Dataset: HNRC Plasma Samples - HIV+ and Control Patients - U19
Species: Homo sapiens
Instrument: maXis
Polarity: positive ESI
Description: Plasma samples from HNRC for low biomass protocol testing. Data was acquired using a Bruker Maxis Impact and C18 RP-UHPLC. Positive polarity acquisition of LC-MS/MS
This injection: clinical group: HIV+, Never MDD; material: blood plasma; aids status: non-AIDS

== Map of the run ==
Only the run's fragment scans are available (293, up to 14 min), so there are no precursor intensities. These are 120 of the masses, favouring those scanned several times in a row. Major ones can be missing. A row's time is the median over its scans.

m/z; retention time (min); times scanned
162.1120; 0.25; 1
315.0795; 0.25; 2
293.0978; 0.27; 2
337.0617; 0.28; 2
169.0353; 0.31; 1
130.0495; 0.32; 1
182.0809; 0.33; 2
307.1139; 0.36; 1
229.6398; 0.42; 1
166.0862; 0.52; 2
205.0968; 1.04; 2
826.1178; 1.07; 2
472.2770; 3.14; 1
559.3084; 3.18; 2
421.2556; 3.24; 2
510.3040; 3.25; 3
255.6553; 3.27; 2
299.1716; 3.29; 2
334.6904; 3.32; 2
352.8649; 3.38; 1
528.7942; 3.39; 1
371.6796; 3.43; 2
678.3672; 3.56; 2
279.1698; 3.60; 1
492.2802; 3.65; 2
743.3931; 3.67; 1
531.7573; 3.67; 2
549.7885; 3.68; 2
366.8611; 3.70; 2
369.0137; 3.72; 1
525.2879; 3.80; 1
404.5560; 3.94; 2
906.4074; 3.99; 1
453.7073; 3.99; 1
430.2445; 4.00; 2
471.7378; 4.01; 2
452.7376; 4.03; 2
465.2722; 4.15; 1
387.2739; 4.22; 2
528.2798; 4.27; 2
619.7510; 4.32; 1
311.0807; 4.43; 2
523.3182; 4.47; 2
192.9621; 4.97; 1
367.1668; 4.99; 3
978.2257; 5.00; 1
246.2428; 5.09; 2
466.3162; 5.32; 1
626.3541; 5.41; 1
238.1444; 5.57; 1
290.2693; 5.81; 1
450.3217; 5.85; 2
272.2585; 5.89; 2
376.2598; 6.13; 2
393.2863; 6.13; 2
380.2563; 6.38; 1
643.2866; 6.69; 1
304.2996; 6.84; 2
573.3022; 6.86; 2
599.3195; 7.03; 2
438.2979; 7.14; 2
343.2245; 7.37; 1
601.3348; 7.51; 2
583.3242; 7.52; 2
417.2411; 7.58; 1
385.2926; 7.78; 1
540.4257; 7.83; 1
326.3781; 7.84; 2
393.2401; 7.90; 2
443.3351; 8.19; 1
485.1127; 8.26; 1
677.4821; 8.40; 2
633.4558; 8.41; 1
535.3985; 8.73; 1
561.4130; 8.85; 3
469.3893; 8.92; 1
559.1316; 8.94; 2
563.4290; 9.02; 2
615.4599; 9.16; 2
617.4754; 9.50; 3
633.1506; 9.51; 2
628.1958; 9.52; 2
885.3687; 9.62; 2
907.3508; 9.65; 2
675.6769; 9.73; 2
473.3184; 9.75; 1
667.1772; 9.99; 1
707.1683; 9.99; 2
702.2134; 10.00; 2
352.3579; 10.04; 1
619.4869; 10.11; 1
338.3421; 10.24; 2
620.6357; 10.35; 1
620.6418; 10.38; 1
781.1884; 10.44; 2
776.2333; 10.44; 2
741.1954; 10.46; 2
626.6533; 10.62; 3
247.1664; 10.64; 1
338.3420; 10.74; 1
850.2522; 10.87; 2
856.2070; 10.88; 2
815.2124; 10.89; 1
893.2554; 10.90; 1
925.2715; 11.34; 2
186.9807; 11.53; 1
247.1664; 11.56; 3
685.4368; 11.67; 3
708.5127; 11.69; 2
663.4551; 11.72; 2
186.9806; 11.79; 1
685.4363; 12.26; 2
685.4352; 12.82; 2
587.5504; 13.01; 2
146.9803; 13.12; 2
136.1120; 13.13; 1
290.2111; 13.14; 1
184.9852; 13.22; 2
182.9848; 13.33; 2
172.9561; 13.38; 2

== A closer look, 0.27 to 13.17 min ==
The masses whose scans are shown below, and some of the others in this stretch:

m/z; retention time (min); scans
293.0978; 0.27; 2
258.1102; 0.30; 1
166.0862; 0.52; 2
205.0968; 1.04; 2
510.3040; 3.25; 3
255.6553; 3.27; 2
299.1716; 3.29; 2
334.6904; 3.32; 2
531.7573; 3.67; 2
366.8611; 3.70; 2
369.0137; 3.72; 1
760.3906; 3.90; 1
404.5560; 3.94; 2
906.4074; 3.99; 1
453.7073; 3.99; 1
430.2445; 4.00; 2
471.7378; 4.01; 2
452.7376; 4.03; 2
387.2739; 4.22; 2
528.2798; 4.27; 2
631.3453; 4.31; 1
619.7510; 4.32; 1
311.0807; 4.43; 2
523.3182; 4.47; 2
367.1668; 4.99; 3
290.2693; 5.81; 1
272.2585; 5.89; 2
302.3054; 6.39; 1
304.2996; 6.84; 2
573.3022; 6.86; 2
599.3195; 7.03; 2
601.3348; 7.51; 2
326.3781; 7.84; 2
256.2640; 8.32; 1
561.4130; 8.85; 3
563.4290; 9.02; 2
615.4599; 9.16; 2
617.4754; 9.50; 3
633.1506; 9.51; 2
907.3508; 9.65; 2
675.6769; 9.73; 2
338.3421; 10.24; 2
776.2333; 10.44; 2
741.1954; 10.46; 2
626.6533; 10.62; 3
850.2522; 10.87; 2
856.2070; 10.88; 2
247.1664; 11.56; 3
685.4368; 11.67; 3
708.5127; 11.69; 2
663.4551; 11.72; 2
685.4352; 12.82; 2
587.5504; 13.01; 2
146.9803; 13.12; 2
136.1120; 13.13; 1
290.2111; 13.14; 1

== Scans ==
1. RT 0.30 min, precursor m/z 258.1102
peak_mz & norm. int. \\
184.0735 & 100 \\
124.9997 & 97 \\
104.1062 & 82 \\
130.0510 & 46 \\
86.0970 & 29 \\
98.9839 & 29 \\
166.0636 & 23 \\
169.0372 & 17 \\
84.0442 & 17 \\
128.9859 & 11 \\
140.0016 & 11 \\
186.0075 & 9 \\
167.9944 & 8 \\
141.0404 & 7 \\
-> Ion formula C8H21NO6P+; adduct and structure open. Class: Glycerophospholipids.
Peak formulas, by exact mass:
m/z 184.0735 C5H15NO4P+ loss of C3H6O2
m/z 124.9997 C2H6O4P+ loss of C6H15NO2
m/z 104.1062 C5H14NO+ loss of C3H7O5P
m/z 98.9839 H4O4P+ loss of C8H17NO2
m/z 86.0970 C5H12N+ loss of C3H9O6P
m/z 84.0442 C4H6NO+

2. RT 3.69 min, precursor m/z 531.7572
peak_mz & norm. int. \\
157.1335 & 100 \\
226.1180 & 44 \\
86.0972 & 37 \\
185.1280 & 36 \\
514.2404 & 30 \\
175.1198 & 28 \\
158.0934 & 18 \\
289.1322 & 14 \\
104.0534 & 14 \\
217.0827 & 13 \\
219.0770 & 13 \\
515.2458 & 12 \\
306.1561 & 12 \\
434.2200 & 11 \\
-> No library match. No confident formula. Low-mass fragments fit 157.1335 C8H17N2O+.

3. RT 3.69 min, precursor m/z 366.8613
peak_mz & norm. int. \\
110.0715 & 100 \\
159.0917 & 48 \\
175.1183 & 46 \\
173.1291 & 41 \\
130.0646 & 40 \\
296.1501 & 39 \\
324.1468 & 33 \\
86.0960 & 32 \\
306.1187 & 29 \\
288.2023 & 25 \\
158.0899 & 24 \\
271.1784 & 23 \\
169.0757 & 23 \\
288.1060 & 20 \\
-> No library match. No confident formula. Low-mass fragments fit 159.0917 C10H11N2+, 130.0646 C9H8N+, 86.0960 C5H12N+. Possible markers: 159.0917 (tryptophan immonium), 130.0646 (indole methylene), 86.0960 (leucine or isoleucine immonium).

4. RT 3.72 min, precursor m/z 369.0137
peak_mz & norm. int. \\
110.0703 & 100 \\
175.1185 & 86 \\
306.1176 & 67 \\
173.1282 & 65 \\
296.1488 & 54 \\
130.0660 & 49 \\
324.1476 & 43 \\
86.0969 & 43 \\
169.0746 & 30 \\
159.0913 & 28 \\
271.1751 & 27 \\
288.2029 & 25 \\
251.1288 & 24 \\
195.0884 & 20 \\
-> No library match. No confident formula. Low-mass fragments fit 159.0913 C10H11N2+, 110.0703 C5H8N3+, 86.0969 C5H12N+. Possible markers: 159.0913 (tryptophan immonium), 110.0703 (histidine immonium), 86.0969 (leucine or isoleucine immonium).

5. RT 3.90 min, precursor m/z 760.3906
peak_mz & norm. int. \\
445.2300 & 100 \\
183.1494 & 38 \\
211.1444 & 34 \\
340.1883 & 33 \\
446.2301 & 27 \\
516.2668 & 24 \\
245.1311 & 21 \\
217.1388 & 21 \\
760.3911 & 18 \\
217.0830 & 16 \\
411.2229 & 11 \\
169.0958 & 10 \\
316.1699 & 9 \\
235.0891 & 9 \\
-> Likely formula C33H57N7O11S ([M+H]+, ion C33H58N7O11S+). Class: Polypeptides.
Peak formulas, by exact mass:
m/z 760.3911 C33H58N7O11S+ precursor
m/z 235.0891 C12H15N2OS+
m/z 217.0830 C9H9N6O+
m/z 211.1444 C11H19N2O2+
m/z 183.1494 C10H19N2O+

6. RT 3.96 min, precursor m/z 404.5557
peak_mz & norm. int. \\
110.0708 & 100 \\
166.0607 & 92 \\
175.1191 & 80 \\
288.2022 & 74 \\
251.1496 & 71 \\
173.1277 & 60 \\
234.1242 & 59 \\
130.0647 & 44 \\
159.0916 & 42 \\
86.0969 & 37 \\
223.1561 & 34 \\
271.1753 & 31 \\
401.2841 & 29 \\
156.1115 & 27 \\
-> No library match. No confident formula. Low-mass fragments fit 159.0916 C10H11N2+, 130.0647 C9H8N+, 110.0708 C5H8N3+, 86.0969 C5H12N+. Possible markers: 159.0916 (tryptophan immonium), 130.0647 (indole methylene), 110.0708 (histidine immonium).

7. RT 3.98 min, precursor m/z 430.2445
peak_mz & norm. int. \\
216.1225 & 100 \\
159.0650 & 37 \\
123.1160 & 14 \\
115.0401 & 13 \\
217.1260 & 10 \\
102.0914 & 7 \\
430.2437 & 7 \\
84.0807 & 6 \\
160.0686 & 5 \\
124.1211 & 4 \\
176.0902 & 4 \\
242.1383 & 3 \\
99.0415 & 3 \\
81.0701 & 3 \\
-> Likely COC(=O)CCC(=O)OCCN1C(C)(C)CC(OC(=O)CCC(=O)OC)CC1(C)C (C21H35NO8, [M+H]+). Class: Carboxylic acids and derivatives.
Peak formulas, by exact mass:
m/z 430.2437 C21H36NO8+ precursor
m/z 216.1225 C10H18NO4+
m/z 159.0650 C7H11O4+ (piece *CCOC(=O)CCC(=O)OC)
m/z 123.1160 C9H15+
m/z 102.0914 C5H12NO+
m/z 84.0807 C5H10N+ tetrahydropyridinium (piperidine type)
Possible structures for C21H35NO8 [M+H]+ (probability):
COC(=O)CCC(=O)OCCN1C(C)(C)CC(OC(=O)CCC(=O)OC)CC1(C)C, p=0.78
none of these, p=0.22

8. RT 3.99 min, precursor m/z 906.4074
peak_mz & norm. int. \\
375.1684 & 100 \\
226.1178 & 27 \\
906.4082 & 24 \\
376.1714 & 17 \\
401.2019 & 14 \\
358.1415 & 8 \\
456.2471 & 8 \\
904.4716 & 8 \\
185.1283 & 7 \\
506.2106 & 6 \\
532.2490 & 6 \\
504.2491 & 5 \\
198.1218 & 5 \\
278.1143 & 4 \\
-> Tentatively CSCCC(NC(=O)C(CCC(N)=O)NC(=O)C1CCCN1C(=O)C(CCSC)NC(=O)C(CC(=O)O)NC(=O)C(NC(=O)C(CC(C)C)NC(=O)C(C)N)C(C)O)C(=O)O or a related isomer (C37H63N9O13S2, [M+H]+).
Peak formulas, by exact mass:
m/z 906.4082 C37H64N9O13S2+ precursor
m/z 185.1283 C9H17N2O2+
Possible structures for C37H63N9O13S2 [M+H]+ (probability):
CSCCC(NC(=O)C(CCC(N)=O)NC(=O)C1CCCN1C(=O)C(CCSC)NC(=O)C(CC(=O)O)NC(=O)C(NC(=O)C(CC(C)C)NC(=O)C(C)N)C(C)O)C(=O)O, p=0.40
CSCCC(NC(=O)C(CCC(N)=O)NC(=O)C1CCCN1C(=O)C(CCSC)NC(=O)C(CC(=O)O)NC(=O)C(NC(=O)C(C)NC(=O)C(N)CC(C)C)C(C)O)C(=O)O (in silico), p=0.03
none of these, p=0.57

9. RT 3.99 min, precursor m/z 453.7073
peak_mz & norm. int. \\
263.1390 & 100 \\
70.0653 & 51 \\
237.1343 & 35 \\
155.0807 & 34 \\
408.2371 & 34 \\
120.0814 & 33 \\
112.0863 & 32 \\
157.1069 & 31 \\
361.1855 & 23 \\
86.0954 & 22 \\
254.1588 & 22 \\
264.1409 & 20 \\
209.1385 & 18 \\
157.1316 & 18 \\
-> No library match. No confident formula. Low-mass fragments fit 120.0814 C8H10N+, 112.0863 C5H10N3+, 70.0653 C4H8N+. Possible markers: 120.0814 (phenylalanine immonium), 70.0653 (proline immonium).

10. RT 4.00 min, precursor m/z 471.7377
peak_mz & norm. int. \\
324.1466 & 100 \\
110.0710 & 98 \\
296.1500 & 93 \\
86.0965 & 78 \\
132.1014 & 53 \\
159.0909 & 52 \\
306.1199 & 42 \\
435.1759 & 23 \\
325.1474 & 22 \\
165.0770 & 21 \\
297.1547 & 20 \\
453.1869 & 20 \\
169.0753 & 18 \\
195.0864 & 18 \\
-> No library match. No confident formula. Low-mass fragments fit 159.0909 C10H11N2+, 110.0710 C5H8N3+, 86.0965 C5H12N+. Possible markers: 159.0909 (tryptophan immonium), 110.0710 (histidine immonium), 86.0965 (leucine or isoleucine immonium).

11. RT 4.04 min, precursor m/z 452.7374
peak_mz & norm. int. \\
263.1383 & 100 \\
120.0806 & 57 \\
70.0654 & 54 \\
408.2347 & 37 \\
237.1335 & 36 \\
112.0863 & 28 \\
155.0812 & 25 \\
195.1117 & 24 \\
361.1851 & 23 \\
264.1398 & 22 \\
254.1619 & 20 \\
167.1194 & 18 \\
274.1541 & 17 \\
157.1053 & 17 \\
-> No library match. No confident formula. Low-mass fragments fit 120.0806 C8H10N+, 112.0863 C5H10N3+, 70.0654 C4H8N+. Possible markers: 120.0806 (phenylalanine immonium), 70.0654 (proline immonium).

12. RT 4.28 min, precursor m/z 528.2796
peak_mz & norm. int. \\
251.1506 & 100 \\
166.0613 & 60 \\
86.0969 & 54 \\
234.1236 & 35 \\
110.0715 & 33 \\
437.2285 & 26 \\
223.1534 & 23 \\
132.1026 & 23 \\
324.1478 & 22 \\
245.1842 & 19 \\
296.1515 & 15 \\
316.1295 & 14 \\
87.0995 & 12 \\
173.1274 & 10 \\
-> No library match. No confident formula. Low-mass fragments fit 132.1026 C6H14NO2+, 86.0969 C5H12N+. Possible markers: 86.0969 (leucine or isoleucine immonium).

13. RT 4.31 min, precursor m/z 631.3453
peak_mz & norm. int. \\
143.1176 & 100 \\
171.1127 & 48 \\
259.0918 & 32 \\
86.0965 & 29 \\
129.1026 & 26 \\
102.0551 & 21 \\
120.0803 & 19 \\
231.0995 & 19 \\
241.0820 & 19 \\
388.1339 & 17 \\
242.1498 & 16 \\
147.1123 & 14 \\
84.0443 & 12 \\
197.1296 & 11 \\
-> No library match. No confident formula. Low-mass fragments fit 171.1127 C8H15N2O2+, 147.1123 C6H15N2O2+, 129.1026 C6H13N2O+, 120.0803 C8H10N+, 102.0551 C4H8NO2+, 86.0965 C5H12N+, 84.0443 C4H6NO+. Possible markers: 120.0803 (phenylalanine immonium), 86.0965 (leucine or isoleucine immonium).

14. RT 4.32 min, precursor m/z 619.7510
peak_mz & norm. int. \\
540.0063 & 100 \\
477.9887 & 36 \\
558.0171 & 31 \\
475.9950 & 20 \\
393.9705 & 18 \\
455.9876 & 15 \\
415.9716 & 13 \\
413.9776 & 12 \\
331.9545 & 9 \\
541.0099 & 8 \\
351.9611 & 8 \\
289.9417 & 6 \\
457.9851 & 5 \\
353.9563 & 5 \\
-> Reads as inorganic or metal-containing ion.

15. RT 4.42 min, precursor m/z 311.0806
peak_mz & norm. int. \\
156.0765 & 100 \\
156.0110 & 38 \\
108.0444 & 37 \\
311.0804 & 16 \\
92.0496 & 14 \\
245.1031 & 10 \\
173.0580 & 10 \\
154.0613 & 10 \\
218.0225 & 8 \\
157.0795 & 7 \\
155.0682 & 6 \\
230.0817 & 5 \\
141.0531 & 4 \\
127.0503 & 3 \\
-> Likely Sulfadimethoxine, COc1cc(NS(=O)(=O)c2ccc(N)cc2)nc(OC)n1 (C12H14N4O4S, [M+H]+). Class: Benzene and substituted derivatives.
Peak formulas, by exact mass:
m/z 311.0804 C12H15N4O4S+ precursor
m/z 245.1031 C12H13N4O2+ loss of H2O2S
m/z 218.0225 C6H8N3O4S+ (piece *S(=O)(=O)Nc1cc(OC)nc(OC)n1)
m/z 156.0765 C6H10N3O2+ (piece *Nc1cc(OC)nc(OC)n1)
m/z 156.0110 C6H6NO2S+ (piece *S(=O)(=O)c1ccc(N)cc1)
m/z 154.0613 C6H8N3O2+ (piece *Nc1cc(OC)nc(OC)n1)
m/z 108.0444 C6H6NO+
m/z 92.0496 C6H6N+ (piece *c1ccc(N)cc1)
Possible structures for C12H14N4O4S [M+H]+ (probability):
Sulfadimethoxine, COc1cc(NS(=O)(=O)c2ccc(N)cc2)nc(OC)n1, p=0.79
sulphamoprine, COc1cc(OC)nc(NS(=O)(=O)c2ccc(N)cc2)n1, p=0.09
Sulfadoxine, COc1ncnc(NS(=O)(=O)c2ccc(N)cc2)c1OC, p=0.05
none of these, p=0.07

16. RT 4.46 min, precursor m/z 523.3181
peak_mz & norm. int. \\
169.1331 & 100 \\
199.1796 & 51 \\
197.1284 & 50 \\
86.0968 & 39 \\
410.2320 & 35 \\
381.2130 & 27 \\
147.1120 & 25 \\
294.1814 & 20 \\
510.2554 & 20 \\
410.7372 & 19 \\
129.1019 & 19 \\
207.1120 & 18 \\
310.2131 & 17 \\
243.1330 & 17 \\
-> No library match. No confident formula. Low-mass fragments fit 147.1120 C6H15N2O2+, 86.0968 C5H12N+. Possible markers: 86.0968 (leucine or isoleucine immonium).

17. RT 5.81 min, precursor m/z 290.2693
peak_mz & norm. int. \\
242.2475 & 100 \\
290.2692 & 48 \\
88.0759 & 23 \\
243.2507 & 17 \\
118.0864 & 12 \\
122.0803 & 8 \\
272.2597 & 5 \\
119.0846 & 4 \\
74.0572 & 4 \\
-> Likely formula C16H35NO3 ([M+H]+, ion C16H36NO3+). Class: Organonitrogen compounds.
Peak formulas, by exact mass:
m/z 290.2692 C16H36NO3+ precursor
m/z 242.2475 C15H32NO+ loss of CH4O2
m/z 122.0803 C4H12NO3+ loss of C12H24
m/z 119.0846 C9H11+
m/z 118.0864 C5H12NO2+ loss of C11H24O
m/z 88.0759 C4H10NO+
Possible structures for C16H35NO3 [M+H]+ (probability):
N,N-bis(2-hydroxyethyl)dodecan-1-amine oxide, CCCCCCCCCCCC[N+]([O-])(CCO)CCO, p=0.46
none of these, p=0.54

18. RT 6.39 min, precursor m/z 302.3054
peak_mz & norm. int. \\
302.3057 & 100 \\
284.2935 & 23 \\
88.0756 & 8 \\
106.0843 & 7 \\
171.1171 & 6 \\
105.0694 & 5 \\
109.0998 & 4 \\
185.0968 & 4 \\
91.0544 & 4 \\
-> Ion formula C18H40NO2+; adduct and structure open.
Peak formulas, by exact mass:
m/z 302.3057 C18H40NO2+ precursor
m/z 284.2935 C18H38NO+ loss of H2O

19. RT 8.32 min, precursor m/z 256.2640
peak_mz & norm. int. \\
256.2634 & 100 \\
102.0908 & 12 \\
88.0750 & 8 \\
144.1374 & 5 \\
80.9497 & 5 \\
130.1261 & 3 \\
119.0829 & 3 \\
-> Likely formula C16H33NO ([M+H]+, ion C16H34NO+). Class: Fatty Acyls.
Peak formulas, by exact mass:
m/z 256.2634 C16H34NO+ precursor
m/z 144.1374 C8H18NO+ loss of C8H16
m/z 102.0908 C5H12NO+ loss of C11H22
m/z 88.0750 C4H10NO+ loss of C12H24

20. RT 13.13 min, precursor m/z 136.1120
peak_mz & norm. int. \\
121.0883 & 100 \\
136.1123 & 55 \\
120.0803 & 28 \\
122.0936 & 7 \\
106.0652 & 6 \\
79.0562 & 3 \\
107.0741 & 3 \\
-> Ion formula C9H14N+; adduct and structure open. Class: Pyridines and derivatives.
Peak formulas, by exact mass:
m/z 136.1123 C9H14N+ precursor
m/z 121.0883 C8H11N+•
m/z 120.0803 C8H10N+ loss of CH4
m/z 106.0652 C7H8N+ loss of C2H6

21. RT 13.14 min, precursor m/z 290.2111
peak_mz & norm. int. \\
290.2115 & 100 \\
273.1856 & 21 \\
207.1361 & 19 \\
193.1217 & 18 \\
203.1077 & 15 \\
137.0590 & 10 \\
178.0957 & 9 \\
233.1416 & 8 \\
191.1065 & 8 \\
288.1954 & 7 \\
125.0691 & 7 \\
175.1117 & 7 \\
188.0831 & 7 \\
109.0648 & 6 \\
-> Ion formula C18H28NO2+; adduct and structure open.
Peak formulas, by exact mass:
m/z 290.2115 C18H28NO2+ precursor
m/z 273.1856 C18H25O2+ loss of NH3
m/z 233.1416 C14H19NO2+•
m/z 193.1217 C12H17O2+ loss of C6H11N
m/z 191.1065 C12H15O2+ loss of C6H13N
m/z 188.0831 C12H12O2+•
m/z 175.1117 C12H15O+ loss of C6H13NO
m/z 137.0590 C8H9O2+ loss of C10H19N
m/z 109.0648 C7H9O+ loss of C11H19NO

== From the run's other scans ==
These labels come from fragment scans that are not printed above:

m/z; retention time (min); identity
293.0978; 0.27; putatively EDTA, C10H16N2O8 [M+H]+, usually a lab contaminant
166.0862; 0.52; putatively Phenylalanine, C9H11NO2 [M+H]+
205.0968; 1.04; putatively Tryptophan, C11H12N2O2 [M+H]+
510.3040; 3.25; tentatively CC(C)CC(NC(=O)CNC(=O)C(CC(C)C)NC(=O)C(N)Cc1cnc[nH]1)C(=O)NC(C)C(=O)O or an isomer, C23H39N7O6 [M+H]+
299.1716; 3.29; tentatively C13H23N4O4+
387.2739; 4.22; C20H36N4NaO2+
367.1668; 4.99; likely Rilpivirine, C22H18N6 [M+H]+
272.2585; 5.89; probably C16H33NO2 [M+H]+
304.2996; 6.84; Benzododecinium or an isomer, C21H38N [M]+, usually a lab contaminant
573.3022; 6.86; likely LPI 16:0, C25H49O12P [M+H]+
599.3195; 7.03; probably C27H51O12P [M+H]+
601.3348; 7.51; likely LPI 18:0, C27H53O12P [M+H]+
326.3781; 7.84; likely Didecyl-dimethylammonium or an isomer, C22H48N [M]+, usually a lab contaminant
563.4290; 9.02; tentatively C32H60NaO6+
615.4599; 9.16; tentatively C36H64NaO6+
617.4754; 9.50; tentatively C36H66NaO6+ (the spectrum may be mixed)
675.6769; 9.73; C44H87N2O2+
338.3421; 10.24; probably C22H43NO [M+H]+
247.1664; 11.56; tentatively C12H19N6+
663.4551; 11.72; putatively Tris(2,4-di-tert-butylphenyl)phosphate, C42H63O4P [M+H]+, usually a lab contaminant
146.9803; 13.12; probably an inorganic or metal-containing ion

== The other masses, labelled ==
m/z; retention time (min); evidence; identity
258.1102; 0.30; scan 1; C8H21NO6P+
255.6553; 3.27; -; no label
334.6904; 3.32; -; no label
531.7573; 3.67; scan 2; no label
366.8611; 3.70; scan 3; no label
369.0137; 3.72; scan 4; no label
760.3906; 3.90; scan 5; probably C33H57N7O11S [M+H]+
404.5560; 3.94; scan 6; no label
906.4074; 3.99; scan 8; tentatively CSCCC(NC(=O)C(CCC(N)=O)NC(=O)C1CCCN1C(=O)C(CCSC)NC(=O)C(CC(=O)O)NC(=O)C(NC(=O)C(CC(C)C)NC(=O)C(C)N)C(C)O)C(=O)O or an isomer, C37H63N9O13S2 [M+H]+
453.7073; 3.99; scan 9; no label
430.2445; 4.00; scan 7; likely COC(=O)CCC(=O)OCCN1C(C)(C)CC(OC(=O)CCC(=O)OC)CC1(C)C, C21H35NO8 [M+H]+, usually a lab contaminant
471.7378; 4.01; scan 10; no label
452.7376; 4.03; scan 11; no label
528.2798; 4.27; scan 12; no label
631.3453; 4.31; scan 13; no label
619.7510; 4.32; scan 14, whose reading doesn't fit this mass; no label
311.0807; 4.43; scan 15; likely Sulfadimethoxine, C12H14N4O4S [M+H]+, often an added standard
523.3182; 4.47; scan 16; no label
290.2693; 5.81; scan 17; probably C16H35NO3 [M+H]+
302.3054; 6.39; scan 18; C18H40NO2+
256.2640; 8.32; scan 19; probably C16H33NO [M+H]+
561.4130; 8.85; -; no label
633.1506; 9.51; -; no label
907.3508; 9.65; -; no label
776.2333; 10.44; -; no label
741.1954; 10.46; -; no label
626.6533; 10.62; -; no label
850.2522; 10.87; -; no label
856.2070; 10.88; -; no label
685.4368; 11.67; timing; probably [M+Na]+ of the molecule that gives 663.4551 (putatively Tris(2,4-di-tert-butylphenyl)phosphate), usually a lab contaminant
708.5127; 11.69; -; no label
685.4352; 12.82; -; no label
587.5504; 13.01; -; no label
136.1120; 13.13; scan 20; C9H14N+
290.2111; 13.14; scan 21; C18H28NO2+

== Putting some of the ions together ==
- At 11.72 min, 2 masses probably come from one molecule, putatively Tris(2,4-di-tert-butylphenyl)phosphate (C42H63O4P), usually a lab contaminant: 663.4551 [M+H]+ and 685.4368 [M+Na]+.